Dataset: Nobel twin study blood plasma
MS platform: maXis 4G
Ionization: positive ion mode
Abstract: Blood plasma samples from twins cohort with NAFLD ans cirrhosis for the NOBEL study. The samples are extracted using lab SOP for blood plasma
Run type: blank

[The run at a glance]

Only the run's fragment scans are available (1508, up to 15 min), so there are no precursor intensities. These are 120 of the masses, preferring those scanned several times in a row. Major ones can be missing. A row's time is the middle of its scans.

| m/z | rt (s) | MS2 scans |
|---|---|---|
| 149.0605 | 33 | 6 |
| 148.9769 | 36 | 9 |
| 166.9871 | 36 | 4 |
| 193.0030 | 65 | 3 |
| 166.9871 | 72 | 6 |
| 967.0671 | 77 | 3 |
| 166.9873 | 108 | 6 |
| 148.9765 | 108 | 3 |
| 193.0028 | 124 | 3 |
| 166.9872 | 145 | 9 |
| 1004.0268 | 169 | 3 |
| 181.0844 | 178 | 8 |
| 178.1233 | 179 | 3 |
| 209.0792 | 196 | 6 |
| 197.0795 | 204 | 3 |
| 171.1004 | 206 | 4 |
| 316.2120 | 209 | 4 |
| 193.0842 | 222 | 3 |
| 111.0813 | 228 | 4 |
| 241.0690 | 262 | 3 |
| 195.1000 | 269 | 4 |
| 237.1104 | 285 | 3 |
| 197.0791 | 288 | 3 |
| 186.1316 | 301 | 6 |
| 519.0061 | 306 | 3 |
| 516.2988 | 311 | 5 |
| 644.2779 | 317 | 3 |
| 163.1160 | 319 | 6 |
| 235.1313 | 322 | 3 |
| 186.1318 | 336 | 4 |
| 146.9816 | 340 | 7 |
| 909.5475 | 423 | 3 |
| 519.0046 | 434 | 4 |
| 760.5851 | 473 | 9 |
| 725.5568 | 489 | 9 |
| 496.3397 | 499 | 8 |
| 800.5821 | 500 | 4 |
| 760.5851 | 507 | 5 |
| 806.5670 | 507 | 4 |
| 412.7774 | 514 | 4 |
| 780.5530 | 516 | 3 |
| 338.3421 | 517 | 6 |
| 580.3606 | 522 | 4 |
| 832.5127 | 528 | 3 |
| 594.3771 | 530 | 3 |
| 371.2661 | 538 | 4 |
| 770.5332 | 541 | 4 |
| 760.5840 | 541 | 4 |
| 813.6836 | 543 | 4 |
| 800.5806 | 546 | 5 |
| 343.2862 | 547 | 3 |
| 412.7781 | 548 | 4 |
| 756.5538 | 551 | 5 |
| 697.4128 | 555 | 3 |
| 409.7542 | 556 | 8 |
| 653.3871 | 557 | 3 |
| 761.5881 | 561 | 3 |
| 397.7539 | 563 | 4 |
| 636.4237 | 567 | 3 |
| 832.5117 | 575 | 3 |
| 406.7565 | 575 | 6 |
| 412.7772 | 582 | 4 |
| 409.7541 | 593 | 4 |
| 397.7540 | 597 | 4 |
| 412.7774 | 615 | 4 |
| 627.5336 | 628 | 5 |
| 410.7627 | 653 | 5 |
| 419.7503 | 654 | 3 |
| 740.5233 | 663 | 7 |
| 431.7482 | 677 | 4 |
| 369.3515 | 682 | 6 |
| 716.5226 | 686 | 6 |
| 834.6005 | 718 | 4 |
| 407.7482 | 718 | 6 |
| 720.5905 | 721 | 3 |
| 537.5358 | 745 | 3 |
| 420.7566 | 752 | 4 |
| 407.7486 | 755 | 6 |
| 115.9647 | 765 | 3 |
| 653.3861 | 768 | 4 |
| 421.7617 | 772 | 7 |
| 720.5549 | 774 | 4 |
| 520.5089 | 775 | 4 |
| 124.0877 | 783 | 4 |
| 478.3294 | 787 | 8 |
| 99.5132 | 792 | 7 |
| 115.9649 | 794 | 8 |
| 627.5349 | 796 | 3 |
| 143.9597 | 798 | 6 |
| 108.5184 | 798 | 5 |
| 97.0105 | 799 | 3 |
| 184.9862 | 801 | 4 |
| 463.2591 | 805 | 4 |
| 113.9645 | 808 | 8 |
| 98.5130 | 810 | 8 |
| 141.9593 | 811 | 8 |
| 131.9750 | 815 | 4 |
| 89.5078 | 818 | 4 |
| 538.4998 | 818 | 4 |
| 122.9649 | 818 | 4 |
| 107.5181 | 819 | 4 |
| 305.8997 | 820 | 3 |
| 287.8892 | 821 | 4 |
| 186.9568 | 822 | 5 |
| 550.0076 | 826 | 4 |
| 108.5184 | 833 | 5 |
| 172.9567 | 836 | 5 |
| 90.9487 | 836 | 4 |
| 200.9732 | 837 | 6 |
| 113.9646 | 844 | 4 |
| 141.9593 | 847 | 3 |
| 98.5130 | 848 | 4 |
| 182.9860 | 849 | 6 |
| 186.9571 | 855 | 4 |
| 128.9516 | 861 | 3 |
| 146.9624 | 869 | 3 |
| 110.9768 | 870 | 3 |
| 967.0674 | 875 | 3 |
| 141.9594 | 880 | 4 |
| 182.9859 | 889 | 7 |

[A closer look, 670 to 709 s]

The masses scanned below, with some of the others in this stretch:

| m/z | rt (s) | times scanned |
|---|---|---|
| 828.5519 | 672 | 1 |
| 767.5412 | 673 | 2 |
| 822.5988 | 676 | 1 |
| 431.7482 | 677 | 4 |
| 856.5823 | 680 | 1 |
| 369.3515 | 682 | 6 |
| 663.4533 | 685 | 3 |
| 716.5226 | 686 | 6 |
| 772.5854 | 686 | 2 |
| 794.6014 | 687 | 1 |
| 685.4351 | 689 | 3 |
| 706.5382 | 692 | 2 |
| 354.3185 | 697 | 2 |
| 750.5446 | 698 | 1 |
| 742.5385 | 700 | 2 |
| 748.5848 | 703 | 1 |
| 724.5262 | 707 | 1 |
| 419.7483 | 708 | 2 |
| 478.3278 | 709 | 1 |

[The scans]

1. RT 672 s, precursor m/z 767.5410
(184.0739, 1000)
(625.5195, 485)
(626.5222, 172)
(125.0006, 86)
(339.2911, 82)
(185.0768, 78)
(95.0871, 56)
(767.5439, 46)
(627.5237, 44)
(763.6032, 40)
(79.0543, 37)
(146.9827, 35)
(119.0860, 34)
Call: Best ion formula, uncertain: C43H77NO8P+. What was isolated is the M+1 isotope of that ion. Confidence 0.81.

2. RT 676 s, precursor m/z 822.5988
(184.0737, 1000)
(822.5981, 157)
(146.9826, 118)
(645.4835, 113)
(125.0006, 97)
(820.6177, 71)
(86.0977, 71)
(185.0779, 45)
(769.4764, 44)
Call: Best ion formula, uncertain: C47H85NO8P+.
Annotated peaks:
822.5981 = C47H85NO8P+ (precursor)
645.4835 = C36H70O7P+
184.0737 = C5H15NO4P+
125.0006 = C2H6O4P+

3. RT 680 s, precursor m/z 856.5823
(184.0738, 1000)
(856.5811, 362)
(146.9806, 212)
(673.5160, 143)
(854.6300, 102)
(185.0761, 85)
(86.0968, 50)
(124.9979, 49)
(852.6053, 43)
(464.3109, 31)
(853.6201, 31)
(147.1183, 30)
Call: Likely formula C50H82NO8P ([M+H]+, ion C50H83NO8P+). Confidence 0.78. Class: Glycerophospholipids.
Annotated peaks:
856.5811 = C50H83NO8P+ (precursor)
184.0738 = C5H15NO4P+
86.0968 = C5H12N+

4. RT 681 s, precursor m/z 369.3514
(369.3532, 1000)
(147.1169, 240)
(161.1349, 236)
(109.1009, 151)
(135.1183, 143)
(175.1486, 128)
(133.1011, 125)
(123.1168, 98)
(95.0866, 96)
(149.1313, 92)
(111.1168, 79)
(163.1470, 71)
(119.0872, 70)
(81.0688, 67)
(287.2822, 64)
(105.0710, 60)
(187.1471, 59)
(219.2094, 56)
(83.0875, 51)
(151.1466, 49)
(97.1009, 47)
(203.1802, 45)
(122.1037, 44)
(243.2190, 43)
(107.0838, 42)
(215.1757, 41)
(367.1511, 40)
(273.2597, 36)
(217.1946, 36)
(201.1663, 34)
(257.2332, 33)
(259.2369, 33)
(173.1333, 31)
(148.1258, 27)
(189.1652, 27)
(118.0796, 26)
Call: Ion formula C27H45+; adduct and structure open.

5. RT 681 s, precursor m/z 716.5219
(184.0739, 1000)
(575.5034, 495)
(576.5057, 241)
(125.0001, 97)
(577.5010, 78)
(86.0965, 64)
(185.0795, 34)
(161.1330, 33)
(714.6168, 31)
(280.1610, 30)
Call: Ion formula C39H75NO8P+; adduct and structure open. Confidence 1.00. Class: Glycerophospholipids.
Annotated peaks:
575.5034 = C37H67O4+
184.0739 = C5H15NO4P+
125.0001 = C2H6O4P+
86.0965 = C5H12N+

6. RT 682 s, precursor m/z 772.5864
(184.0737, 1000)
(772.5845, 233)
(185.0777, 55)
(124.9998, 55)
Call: Ion formula C43H83NO8P+; adduct and structure open. Confidence 1.00.
Annotated peaks:
772.5845 = C43H83NO8P+ (precursor)
184.0737 = C5H15NO4P+
124.9998 = C2H6O4P+

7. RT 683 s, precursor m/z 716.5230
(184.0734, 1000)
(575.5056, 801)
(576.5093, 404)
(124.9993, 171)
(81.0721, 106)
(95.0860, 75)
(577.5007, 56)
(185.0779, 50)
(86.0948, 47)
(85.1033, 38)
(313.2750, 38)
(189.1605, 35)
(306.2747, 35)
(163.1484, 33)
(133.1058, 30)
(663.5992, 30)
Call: Ion formula C39H75NO8P+; adduct and structure open. Confidence 1.00.
Annotated peaks:
576.5093 = C33H71NO4P+
575.5056 = C37H67O4+
184.0734 = C5H15NO4P+
124.9993 = C2H6O4P+
95.0860 = C7H11+

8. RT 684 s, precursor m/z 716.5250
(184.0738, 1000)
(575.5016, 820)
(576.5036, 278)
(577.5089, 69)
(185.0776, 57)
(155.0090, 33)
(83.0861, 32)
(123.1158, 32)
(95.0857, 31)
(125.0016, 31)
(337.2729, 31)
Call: Ion formula C39H75NO8P+; adduct and structure open. Confidence 1.00. Class: Glycerophospholipids.
Annotated peaks:
575.5016 = C37H67O4+
184.0738 = C5H15NO4P+

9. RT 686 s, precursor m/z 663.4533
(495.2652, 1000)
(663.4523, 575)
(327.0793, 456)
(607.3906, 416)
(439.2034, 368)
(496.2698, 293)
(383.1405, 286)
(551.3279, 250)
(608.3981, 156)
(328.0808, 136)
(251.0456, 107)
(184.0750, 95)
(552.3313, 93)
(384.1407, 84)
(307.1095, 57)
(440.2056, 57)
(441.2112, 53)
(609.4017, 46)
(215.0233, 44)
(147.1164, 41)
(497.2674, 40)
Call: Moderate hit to Tris(2,4-di-tert-butylphenyl)phosphate, c1c(C(C)(C)C)ccc(OP(=O)(Oc2ccc(C(C)(C)C)cc2C(C)(C)C)Oc2ccc(C(C)(C)C)cc2C(C)(C)C)c1C(C)(C)C; C42H63O4P as [M+H]+. The formula is firmer than the structure.
Annotated peaks:
663.4523 = C42H64O4P+ (precursor)
608.3981 = C38H57O4P+•
607.3906 = C38H56O4P+
551.3279 = C34H48O4P+
495.2652 = C30H40O4P+
439.2034 = C26H32O4P+
383.1405 = C22H24O4P+

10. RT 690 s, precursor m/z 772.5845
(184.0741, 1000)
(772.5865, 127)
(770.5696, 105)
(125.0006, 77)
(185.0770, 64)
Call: Ion formula C43H83NO8P+; adduct and structure open. Confidence 1.00. Class: Glycerophospholipids.
Annotated peaks:
772.5865 = C43H83NO8P+ (precursor)
184.0741 = C5H15NO4P+
125.0006 = C2H6O4P+

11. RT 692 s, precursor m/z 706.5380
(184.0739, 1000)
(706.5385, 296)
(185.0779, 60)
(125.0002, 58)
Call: Fragments are those of a phosphatidylcholine. Mass fits PC 30:0, C38H76NO8P, as [M+H]+.
Annotated peaks:
706.5385 = C38H77NO8P+ (precursor)
184.0739 = C5H15NO4P+
125.0002 = C2H6O4P+

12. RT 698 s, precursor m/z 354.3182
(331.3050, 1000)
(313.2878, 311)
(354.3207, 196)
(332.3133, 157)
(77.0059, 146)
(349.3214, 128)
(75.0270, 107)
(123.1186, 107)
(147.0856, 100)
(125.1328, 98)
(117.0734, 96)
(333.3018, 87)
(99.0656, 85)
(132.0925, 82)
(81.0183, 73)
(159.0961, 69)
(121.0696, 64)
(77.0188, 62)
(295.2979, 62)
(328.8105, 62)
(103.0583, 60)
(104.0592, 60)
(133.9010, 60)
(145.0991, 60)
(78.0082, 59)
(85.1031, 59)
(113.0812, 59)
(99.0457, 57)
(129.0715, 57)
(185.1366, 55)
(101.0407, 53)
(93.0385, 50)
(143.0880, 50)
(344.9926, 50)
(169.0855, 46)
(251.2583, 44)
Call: Unassigned.

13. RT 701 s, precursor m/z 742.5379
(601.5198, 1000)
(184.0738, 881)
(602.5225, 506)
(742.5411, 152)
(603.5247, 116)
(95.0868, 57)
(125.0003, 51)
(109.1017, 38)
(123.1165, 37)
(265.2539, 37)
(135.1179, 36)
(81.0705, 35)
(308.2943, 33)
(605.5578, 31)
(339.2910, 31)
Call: Ion formula C41H77NO8P+; adduct and structure open. Confidence 0.99. Class: Glycerophospholipids.
Annotated peaks:
742.5411 = C41H77NO8P+ (precursor)
601.5198 = C39H69O4+
184.0738 = C5H15NO4P+
125.0003 = C2H6O4P+

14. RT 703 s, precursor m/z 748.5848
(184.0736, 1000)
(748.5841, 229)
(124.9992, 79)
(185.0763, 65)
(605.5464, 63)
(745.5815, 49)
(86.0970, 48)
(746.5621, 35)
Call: Likely formula C41H82NO8P ([M+H]+, ion C41H83NO8P+). Confidence 0.97. Class: Glycerophospholipids.
Annotated peaks:
748.5841 = C41H83NO8P+ (precursor)
184.0736 = C5H15NO4P+
124.9992 = C2H6O4P+
86.0970 = C5H12N+

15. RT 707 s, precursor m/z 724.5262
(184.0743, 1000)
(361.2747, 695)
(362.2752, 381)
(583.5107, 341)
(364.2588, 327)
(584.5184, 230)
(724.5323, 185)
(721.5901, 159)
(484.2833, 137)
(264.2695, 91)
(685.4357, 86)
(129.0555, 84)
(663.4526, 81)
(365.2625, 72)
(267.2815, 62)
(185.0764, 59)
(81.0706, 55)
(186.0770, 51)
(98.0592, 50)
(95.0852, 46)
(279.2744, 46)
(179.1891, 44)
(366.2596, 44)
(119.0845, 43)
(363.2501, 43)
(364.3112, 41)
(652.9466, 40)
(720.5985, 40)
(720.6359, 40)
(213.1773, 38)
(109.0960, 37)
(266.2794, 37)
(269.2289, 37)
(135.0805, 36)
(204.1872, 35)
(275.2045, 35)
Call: Ion formula C41H75NO7P+; adduct and structure open. Confidence 0.99. Class: Glycerophospholipids.
Annotated peaks:
724.5323 = C41H75NO7P+ (precursor)
584.5184 = C35H71NO3P+
583.5107 = C39H67O3+
484.2833 = C25H43NO6P+
364.2588 = C22H36O4+•
361.2747 = C23H37O3+
264.2695 = C18H34N+
184.0743 = C5H15NO4P+
129.0555 = C6H9O3+
119.0845 = C9H11+
98.0592 = C5H8NO+
95.0852 = C7H11+
81.0706 = C6H9+

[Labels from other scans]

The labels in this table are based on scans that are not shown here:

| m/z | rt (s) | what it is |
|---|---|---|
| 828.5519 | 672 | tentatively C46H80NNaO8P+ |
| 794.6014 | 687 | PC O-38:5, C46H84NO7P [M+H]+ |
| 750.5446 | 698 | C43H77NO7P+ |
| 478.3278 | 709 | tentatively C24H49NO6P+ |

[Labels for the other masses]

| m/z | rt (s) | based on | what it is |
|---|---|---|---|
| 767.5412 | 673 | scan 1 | perhaps an isotope peak of C43H77NO8P+ |
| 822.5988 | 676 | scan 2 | tentatively C47H85NO8P+ |
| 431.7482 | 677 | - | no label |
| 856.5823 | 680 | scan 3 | probably C50H82NO8P [M+H]+ |
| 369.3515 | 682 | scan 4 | probably C27H45+ |
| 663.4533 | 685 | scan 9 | tentatively Tris(2,4-di-tert-butylphenyl)phosphate or an isomer, C42H63O4P [M+H]+, usually a lab contaminant |
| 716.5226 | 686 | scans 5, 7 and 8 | C39H75NO8P+ |
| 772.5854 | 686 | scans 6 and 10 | C43H83NO8P+ |
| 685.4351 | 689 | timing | probably [M+Na]+ of the molecule that gives 663.4533 (tentatively Tris(2,4-di-tert-butylphenyl)phosphate or an isomer), usually a lab contaminant |
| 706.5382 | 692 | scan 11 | PC 30:0, C38H76NO8P [M+H]+ |
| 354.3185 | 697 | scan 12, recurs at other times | no label (perhaps background, or a peak's tail) |
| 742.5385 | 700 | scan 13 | C41H77NO8P+ |
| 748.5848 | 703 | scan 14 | probably C41H82NO8P [M+H]+ |
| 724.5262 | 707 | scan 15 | C41H75NO7P+ |
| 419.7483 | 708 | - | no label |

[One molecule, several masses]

- At 685 s, 2 masses probably come from one molecule, tentatively Tris(2,4-di-tert-butylphenyl)phosphate or an isomer (C42H63O4P), usually a lab contaminant: 663.4533 [M+H]+ and 685.4351 [M+Na]+.